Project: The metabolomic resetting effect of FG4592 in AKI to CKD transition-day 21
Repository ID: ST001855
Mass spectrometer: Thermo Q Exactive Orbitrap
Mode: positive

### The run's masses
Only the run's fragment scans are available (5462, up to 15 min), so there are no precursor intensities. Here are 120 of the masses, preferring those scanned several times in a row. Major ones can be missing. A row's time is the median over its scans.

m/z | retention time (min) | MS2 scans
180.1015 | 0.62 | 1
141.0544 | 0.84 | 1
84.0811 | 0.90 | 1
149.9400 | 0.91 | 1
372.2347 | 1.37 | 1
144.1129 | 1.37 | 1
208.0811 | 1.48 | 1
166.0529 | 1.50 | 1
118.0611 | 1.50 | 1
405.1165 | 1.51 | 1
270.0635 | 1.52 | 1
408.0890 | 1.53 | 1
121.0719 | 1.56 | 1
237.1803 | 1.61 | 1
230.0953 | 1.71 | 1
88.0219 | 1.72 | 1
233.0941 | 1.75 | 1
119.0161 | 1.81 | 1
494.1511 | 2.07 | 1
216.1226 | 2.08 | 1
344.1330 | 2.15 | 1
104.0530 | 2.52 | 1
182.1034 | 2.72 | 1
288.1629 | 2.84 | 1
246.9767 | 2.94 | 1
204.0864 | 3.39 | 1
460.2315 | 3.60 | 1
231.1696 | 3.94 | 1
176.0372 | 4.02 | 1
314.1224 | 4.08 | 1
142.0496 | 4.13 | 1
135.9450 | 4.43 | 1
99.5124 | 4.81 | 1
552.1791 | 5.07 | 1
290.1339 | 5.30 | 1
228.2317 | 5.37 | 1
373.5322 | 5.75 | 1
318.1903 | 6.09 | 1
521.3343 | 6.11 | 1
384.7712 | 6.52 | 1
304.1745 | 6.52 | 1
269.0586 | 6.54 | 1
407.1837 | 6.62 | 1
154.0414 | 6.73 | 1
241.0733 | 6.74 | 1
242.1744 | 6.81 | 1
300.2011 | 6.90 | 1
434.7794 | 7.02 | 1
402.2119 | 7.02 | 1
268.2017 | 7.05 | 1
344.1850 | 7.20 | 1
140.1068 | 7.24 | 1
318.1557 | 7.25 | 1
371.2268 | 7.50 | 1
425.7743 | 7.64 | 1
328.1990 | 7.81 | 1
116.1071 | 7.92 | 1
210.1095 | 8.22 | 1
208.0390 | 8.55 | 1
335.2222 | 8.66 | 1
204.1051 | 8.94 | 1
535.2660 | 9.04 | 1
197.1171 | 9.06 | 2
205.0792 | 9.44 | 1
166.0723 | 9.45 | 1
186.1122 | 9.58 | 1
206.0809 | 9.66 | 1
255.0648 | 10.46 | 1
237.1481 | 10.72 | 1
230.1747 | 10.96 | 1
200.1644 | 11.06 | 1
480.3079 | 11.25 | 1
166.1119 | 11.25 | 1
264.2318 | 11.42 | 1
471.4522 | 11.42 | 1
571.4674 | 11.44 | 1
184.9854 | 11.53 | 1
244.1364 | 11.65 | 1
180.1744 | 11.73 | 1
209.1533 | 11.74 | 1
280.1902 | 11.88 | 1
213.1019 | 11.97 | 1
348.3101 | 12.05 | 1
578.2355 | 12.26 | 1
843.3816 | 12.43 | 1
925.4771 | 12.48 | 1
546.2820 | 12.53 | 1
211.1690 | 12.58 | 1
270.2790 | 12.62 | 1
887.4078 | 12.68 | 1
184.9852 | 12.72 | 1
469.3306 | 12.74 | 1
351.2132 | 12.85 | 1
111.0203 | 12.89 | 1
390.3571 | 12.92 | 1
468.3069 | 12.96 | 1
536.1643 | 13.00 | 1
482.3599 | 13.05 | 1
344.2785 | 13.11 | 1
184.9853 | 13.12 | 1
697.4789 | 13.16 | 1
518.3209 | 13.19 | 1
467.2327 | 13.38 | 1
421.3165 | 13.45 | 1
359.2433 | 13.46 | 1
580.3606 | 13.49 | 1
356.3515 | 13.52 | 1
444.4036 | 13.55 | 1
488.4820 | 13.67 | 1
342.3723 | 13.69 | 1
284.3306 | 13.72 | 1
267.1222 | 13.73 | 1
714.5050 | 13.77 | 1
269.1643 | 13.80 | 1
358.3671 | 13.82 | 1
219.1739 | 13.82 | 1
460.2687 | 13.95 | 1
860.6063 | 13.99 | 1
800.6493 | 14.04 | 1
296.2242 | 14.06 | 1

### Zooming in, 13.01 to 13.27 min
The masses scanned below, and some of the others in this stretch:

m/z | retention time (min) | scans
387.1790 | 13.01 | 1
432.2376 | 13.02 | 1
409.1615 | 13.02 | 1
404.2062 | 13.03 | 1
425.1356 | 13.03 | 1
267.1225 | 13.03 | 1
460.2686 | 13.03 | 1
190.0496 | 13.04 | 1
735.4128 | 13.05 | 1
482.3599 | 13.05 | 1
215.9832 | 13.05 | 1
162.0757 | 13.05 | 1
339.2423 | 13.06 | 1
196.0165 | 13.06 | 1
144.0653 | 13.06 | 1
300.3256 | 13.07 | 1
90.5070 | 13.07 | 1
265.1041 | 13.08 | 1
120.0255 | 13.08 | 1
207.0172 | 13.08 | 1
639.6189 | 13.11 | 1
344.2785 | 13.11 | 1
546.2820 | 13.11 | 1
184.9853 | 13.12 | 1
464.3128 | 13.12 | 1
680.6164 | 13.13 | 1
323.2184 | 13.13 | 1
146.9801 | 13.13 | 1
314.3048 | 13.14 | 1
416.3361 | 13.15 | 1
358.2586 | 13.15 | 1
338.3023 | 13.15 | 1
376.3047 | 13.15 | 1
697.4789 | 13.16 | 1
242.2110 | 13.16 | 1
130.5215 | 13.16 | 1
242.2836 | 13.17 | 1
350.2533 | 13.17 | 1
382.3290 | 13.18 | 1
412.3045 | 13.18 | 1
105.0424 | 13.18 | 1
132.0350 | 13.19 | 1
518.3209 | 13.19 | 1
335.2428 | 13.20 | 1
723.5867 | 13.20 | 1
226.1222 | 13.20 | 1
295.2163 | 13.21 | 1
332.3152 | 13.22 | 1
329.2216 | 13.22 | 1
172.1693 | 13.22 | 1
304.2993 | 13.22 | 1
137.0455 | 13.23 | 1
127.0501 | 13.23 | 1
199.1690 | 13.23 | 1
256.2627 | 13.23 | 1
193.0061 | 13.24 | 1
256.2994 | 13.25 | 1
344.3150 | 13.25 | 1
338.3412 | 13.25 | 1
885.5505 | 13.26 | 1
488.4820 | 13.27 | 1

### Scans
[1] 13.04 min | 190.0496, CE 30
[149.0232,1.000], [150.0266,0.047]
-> Best ion formula, uncertain: C10H8NO3+. Confidence 0.57.
Peaks:
  149.0232 C8H5O3+ (C2H3N lost)

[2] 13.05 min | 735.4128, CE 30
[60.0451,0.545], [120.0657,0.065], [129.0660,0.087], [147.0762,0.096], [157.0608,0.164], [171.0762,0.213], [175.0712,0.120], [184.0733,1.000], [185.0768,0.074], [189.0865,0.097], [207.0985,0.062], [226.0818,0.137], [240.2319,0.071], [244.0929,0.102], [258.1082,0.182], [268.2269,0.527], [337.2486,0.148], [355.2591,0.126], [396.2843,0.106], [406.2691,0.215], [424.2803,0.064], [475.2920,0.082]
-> Small ions: 171.0762 C7H11N2O3+, 157.0608 C6H9N2O3+, 147.0762 C5H11N2O3+, 129.0660 C5H9N2O2+, 120.0657 C4H10NO3+.

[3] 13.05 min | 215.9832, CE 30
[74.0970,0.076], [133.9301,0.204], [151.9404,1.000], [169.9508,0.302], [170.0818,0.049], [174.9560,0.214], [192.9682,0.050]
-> Likely inorganic or metal-containing ion. Confidence 0.80.

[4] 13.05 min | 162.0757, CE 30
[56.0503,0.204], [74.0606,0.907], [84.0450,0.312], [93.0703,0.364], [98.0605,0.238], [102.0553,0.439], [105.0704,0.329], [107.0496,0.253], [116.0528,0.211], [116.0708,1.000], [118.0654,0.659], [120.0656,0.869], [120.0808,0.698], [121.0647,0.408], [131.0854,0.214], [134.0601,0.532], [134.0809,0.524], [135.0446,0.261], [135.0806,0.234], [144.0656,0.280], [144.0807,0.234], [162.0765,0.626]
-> C6H12NO4+; most likely C6H11NO4 as [M+H]+. No structure assigned. The spectrum may be mixed.

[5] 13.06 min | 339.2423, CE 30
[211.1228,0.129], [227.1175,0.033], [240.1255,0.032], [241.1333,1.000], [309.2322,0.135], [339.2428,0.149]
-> Composition C22H31N2O+; not identified further. Confidence 0.98.
Peaks:
  339.2428 C22H31N2O+ precursor
  309.2322 C21H29N2+ (CH2O lost)
  241.1333 C15H17N2O+ (C7H14 lost)
  211.1228 C14H15N2+

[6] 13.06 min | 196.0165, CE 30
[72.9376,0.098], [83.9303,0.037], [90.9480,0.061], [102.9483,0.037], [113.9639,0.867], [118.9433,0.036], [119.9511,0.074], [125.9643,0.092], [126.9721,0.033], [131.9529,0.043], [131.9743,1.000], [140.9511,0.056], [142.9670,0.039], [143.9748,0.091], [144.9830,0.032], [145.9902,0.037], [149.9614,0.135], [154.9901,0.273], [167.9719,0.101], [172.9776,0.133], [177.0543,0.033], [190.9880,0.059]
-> Likely inorganic or metal-containing ion. Confidence 0.80.

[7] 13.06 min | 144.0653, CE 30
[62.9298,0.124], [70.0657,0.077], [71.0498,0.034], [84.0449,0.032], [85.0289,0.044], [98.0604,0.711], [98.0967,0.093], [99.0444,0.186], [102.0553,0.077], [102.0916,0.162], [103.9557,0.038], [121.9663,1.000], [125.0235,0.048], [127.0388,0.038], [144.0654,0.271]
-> Composition C6H10NO3+; not identified further.

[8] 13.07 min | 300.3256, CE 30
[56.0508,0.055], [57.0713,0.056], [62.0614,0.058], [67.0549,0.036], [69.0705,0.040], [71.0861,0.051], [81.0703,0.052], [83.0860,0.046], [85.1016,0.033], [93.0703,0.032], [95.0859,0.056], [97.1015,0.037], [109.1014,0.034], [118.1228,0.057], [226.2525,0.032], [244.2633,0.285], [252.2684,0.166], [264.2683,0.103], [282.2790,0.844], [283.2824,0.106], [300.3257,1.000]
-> Best ion formula, uncertain: C19H42NO+. The call may need more than this one scan.

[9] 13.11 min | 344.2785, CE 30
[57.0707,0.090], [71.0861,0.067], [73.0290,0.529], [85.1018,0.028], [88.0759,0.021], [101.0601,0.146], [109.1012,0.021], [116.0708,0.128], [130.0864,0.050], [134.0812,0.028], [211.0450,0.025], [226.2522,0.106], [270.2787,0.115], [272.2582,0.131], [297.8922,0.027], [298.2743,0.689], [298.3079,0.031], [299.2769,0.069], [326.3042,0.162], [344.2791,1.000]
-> Best ion formula, uncertain: C19H38NO4+. Confidence 0.84. Likely class: Carboxylic acids and derivatives.
Peaks:
  344.2791 C19H38NO4+ precursor
  298.2743 C18H36NO2+ (CH2O2 lost)
  272.2582 C16H34NO2+ (C3H4O2 lost)
  270.2787 C17H36NO+ (C2H2O3 lost)
  134.0812 C5H12NO3+
  130.0864 C6H12NO2+
  116.0708 C5H10NO2+
  101.0601 C5H9O2+
  85.1018 C6H13+
  73.0290 C3H5O2+
  71.0861 C5H11+
  57.0707 C4H9+

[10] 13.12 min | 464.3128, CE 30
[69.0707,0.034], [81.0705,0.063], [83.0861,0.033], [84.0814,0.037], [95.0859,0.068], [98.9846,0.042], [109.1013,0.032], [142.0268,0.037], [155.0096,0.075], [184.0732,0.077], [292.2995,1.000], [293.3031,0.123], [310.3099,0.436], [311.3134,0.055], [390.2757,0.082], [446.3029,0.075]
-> C23H47NO6P+; most likely C23H46NO6P as [M+H]+. No structure assigned. Confidence 0.97. Likely class: Glycerophospholipids.
Chance of each structure for C23H46NO6P [M+H]+:
  0.13 CCCCCC=CCC=CCCCCCCCCNCCOP(=O)(O)OCC(O)CO (in silico)
  0.87 something else
Peaks:
  446.3029 C23H45NO5P+ (H2O lost)
  310.3099 C20H40NO+
  292.2995 C20H38N+
  184.0732 C5H15NO4P+
  98.9846 H4O4P+
  95.0859 C7H11+
  81.0705 C6H9+

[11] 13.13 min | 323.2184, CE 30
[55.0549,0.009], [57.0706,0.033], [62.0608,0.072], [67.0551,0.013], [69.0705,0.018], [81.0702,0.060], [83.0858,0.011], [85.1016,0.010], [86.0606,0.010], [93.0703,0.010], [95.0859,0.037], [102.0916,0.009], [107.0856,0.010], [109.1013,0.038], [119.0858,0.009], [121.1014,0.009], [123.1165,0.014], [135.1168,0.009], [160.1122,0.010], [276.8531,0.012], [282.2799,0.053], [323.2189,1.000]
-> Best ion formula, uncertain: C17H32NaO4+. The call may need more than this one scan. Confidence 0.74.
Peaks:
  323.2189 C17H32NaO4+ precursor
  135.1168 C10H15+
  123.1165 C9H15+
  121.1014 C9H13+
  119.0858 C9H11+
  109.1013 C8H13+
  107.0856 C8H11+
  95.0859 C7H11+
  93.0703 C7H9+
  85.1016 C6H13+
  83.0858 C6H11+
  81.0702 C6H9+
  69.0705 C5H9+
  67.0551 C5H7+
  57.0706 C4H9+
  55.0549 C4H7+

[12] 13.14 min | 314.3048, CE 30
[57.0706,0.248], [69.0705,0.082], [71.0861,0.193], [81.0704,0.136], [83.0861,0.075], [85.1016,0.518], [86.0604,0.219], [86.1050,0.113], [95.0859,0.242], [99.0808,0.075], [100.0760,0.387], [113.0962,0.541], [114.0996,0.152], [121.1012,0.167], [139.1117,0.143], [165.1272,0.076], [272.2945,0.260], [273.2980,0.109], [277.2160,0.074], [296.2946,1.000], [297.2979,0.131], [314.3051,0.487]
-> C19H40NO2+; most likely C19H39NO2 as [M+H]+. No structure assigned. Confidence 0.84.
Peaks:
  314.3051 C19H40NO2+ precursor
  296.2946 C19H38NO+ (H2O lost)
  272.2945 C17H38NO+ (C2H2O lost)
  165.1272 C11H17O+
  139.1117 C9H15O+
  121.1012 C9H13+
  113.0962 C7H13O+
  100.0760 C5H10NO+
  99.0808 C6H11O+
  95.0859 C7H11+
  86.0604 C4H8NO+
  85.1016 C6H13+
  83.0861 C6H11+
  81.0704 C6H9+
  71.0861 C5H11+
  69.0705 C5H9+
  57.0706 C4H9+

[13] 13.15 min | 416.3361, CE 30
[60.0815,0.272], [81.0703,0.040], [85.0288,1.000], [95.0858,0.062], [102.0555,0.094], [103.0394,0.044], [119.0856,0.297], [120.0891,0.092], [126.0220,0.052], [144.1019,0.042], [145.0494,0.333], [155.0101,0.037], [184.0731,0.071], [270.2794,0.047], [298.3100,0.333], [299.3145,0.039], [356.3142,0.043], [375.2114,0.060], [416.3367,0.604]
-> [M+H]+ of CAR 16:0;O, C23H45NO5 (rule-based lipid annotation).
Peaks:
  416.3367 C23H46NO5+ precursor
  298.3100 C19H40NO+
  270.2794 C17H36NO+
  145.0494 C6H9O4+
  144.1019 C7H14NO2+
  119.0856 C9H11+
  103.0394 C4H7O3+
  102.0555 C4H8NO2+
  95.0858 C7H11+
  85.0288 C4H5O2+
  81.0703 C6H9+
  60.0815 C3H10N+

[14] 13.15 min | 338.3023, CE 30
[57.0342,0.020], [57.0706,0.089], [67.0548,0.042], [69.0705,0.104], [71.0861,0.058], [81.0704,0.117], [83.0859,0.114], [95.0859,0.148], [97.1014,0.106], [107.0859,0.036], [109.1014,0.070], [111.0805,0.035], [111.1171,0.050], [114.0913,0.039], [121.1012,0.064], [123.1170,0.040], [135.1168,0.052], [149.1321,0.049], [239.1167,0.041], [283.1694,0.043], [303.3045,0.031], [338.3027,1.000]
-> Composition C19H41NNaO2+; not identified further. This ion alone may not settle the call. Confidence 0.97.
Peaks:
  338.3027 C19H41NNaO2+ precursor
  149.1321 C11H17+
  135.1168 C10H15+
  123.1170 C9H15+
  121.1012 C9H13+
  114.0913 C6H12NO+
  111.1171 C8H15+
  111.0805 C7H11O+
  109.1014 C8H13+
  107.0859 C8H11+
  97.1014 C7H13+
  95.0859 C7H11+
  83.0859 C6H11+
  81.0704 C6H9+
  71.0861 C5H11+
  69.0705 C5H9+
  67.0548 C5H7+
  57.0706 C4H9+
  57.0342 C3H5O+

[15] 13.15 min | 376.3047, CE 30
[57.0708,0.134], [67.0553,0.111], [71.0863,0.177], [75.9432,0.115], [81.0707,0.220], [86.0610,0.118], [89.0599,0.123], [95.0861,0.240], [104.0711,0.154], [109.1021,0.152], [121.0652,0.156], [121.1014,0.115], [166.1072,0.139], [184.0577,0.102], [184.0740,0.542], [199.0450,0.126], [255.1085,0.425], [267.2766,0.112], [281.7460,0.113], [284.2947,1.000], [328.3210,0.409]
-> Small ions: 121.1014 C9H13+, 121.0652 C8H9O+, 104.0711 C4H10NO2+, 95.0861 C7H11+, 89.0599 C4H9O2+.

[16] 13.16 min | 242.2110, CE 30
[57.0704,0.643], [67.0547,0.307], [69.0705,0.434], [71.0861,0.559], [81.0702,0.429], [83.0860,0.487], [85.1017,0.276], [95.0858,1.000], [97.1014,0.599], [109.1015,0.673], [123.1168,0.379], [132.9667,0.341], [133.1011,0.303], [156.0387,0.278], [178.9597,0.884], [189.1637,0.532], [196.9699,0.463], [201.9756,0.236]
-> Composition C14H28NO2+; not identified further. Confidence 0.99.
Peaks:
  189.1637 C14H21+ (2 H2O + NH3 lost)
  133.1011 C10H13+
  123.1168 C9H15+
  109.1015 C8H13+
  97.1014 C7H13+
  95.0858 C7H11+
  85.1017 C6H13+
  83.0860 C6H11+
  81.0702 C6H9+
  71.0861 C5H11+
  69.0705 C5H9+
  67.0547 C5H7+
  57.0704 C4H9+

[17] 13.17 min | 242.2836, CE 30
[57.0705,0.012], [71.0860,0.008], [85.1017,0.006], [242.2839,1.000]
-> Composition C16H36N+; not identified further. Confidence 1.00. Likely class: Organonitrogen compounds.
Peaks:
  242.2839 C16H36N+ precursor
  85.1017 C6H13+
  71.0860 C5H11+
  57.0705 C4H9+

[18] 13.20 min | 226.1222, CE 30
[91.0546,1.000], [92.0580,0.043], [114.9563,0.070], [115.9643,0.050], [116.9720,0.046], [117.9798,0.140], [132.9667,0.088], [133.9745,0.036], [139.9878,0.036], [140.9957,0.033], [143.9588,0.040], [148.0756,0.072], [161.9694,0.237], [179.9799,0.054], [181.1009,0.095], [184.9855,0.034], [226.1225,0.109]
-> Composition C15H16NO+; not identified further. Confidence 0.93. Likely class: Benzene and substituted derivatives.
Peaks:
  226.1225 C15H16NO+ precursor
  181.1009 C14H13+ (CH3NO lost)
  148.0756 C9H10NO+ (C6H6 lost)
  91.0546 C7H7+

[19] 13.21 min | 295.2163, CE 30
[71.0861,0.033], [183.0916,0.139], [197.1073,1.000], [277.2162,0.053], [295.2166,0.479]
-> Tentative formulas, best first: C20H27N2+, score 0.91. The first would be C20H26N2 as [M+H]+. If C20H27N2+: assigned product ions: 197.1073 C13H13N2+, 183.0916 C12H11N2+.

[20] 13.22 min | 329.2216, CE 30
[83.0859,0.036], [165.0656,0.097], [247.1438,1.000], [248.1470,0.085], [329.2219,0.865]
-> Ion C20H29N2O2+; neutral C20H28N2O2, RDBE 8; structure open.
Peaks:
  329.2219 C20H29N2O2+ precursor
  247.1438 C14H19N2O2+ (C6H10 lost)
  165.0656 C8H9N2O2+

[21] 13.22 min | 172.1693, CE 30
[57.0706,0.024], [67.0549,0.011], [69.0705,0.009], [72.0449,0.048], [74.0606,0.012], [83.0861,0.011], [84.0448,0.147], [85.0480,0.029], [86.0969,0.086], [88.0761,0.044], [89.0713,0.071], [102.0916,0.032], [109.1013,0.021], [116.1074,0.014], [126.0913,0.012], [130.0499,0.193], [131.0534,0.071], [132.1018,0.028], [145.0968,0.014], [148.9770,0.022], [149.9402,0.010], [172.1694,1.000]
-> C10H22NO+; most likely C10H21NO as [M+H]+. No structure assigned.

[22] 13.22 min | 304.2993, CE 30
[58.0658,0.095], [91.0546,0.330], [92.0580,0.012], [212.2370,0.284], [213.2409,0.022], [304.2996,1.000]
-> Benzododecinium, CCCCCCCCCCCC[N+](C)(C)Cc1ccccc1 or a close isomer (C21H38N, [M]+). Confidence 0.96. Likely class: Benzene and substituted derivatives.
Peaks:
  304.2996 C21H38N+ precursor
  212.2370 C14H30N+ (C7H8 lost)
  91.0546 C7H7+
  58.0658 C3H8N+

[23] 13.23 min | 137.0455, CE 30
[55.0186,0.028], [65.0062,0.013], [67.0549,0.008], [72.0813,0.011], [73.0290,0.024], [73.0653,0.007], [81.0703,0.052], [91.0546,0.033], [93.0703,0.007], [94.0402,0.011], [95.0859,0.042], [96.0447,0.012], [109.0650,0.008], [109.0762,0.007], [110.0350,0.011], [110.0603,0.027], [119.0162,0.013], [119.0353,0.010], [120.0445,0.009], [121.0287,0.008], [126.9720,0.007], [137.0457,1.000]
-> Composition C5H5N4O+; not identified further.

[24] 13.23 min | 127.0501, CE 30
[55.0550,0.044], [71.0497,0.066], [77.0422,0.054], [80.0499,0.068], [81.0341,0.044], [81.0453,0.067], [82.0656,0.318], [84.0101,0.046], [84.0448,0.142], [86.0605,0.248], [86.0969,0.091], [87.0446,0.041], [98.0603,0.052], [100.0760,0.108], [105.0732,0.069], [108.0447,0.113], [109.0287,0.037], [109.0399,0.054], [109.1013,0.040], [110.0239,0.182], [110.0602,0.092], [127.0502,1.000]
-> C5H7N2O2+; most likely C5H6N2O2 as [M+H]+. No structure assigned.

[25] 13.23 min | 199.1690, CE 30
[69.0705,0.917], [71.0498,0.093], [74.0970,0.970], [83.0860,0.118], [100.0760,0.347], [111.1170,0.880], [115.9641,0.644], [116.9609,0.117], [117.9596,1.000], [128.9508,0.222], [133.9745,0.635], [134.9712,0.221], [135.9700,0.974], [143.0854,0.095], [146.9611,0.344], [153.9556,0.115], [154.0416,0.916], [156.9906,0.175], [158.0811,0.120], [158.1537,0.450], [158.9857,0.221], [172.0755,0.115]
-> Best ion formula, uncertain: C12H23O2+. Much of the strong signal is not assigned to this ion. The spectrum may be mixed.

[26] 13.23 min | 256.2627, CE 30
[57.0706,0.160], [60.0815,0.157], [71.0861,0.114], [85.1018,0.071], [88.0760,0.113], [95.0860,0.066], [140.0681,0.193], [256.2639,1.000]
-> Composition C16H34NO+; not identified further. Confidence 1.00.
Peaks:
  256.2639 C16H34NO+ precursor
  95.0860 C7H11+
  88.0760 C4H10NO+
  85.1018 C6H13+
  71.0861 C5H11+
  60.0815 C3H10N+
  57.0706 C4H9+

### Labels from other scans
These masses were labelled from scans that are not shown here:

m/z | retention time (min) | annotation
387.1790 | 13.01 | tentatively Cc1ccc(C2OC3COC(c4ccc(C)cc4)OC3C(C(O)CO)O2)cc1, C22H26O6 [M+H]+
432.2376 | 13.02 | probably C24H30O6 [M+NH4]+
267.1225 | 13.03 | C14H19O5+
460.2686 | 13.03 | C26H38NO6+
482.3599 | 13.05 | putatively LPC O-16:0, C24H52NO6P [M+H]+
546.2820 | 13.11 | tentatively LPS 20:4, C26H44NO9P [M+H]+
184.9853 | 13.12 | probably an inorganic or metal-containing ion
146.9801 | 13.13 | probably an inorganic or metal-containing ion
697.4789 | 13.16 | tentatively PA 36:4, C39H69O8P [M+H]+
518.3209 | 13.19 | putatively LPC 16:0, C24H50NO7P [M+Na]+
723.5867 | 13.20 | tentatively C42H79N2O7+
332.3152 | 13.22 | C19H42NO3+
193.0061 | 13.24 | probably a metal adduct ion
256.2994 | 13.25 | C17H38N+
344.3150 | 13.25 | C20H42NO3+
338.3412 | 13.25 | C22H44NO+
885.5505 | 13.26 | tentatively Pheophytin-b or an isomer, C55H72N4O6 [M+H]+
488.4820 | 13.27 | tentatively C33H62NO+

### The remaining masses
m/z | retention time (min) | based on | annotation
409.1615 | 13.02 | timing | probably [M+Na]+ of the molecule that gives 387.1790 (C22H26O6)
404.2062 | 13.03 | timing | probably [M+NH4]+ of the molecule that gives 387.1790 (C22H26O6)
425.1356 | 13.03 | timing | probably [M+K]+ of the molecule that gives 387.1790 (C22H26O6)
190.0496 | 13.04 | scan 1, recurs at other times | tentatively C10H8NO3+ (perhaps background, or a peak's tail)
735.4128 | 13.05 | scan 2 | not assigned
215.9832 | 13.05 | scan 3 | probably an inorganic or metal-containing ion
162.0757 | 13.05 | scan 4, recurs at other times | probably C6H11NO4 [M+H]+ (the spectrum may be mixed) (perhaps background, or a peak's tail)
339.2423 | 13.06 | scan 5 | C22H31N2O+
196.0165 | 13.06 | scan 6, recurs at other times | probably an inorganic or metal-containing ion (perhaps background, or a peak's tail)
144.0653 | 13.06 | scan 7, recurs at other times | probably C6H10NO3+ (perhaps background, or a peak's tail)
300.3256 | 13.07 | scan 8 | tentatively C19H42NO+
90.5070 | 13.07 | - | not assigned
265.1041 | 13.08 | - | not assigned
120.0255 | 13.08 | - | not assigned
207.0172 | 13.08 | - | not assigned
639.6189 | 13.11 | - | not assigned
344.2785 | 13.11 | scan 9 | tentatively C19H38NO4+
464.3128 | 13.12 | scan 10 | probably C23H46NO6P [M+H]+
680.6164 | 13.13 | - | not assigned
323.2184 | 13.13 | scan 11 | tentatively C17H32NaO4+
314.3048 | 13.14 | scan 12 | probably C19H39NO2 [M+H]+
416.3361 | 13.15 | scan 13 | CAR 16:0;O, C23H45NO5 [M+H]+
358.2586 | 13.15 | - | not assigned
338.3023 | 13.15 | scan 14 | probably C19H41NNaO2+
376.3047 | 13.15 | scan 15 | not assigned
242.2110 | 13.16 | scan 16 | C14H28NO2+
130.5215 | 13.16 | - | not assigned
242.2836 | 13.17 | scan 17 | C16H36N+
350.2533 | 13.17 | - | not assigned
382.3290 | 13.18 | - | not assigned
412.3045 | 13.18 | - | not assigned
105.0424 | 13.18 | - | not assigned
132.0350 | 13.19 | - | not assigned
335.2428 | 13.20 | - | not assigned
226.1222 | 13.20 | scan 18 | C15H16NO+
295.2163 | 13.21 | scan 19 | not assigned
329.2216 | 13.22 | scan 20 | C20H29N2O2+
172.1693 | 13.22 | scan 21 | probably C10H21NO [M+H]+
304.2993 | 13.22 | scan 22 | Benzododecinium or an isomer, C21H38N [M]+, usually a lab contaminant
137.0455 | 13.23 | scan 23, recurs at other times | probably C5H5N4O+ (perhaps background, or a peak's tail)
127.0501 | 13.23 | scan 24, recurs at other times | probably C5H6N2O2 [M+H]+ (perhaps background, or a peak's tail)
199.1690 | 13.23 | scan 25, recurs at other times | tentatively C12H23O2+ (the spectrum may be mixed) (perhaps background, or a peak's tail)
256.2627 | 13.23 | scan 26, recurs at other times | C16H34NO+ (perhaps background, or a peak's tail)

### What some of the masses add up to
- At 13.01 min, 4 masses probably come from one molecule, tentatively Cc1ccc(C2OC3COC(c4ccc(C)cc4)OC3C(C(O)CO)O2)cc1 (C22H26O6): 387.1790 [M+H]+, 409.1615 [M+Na]+, 404.2062 [M+NH4]+ and 425.1356 [M+K]+.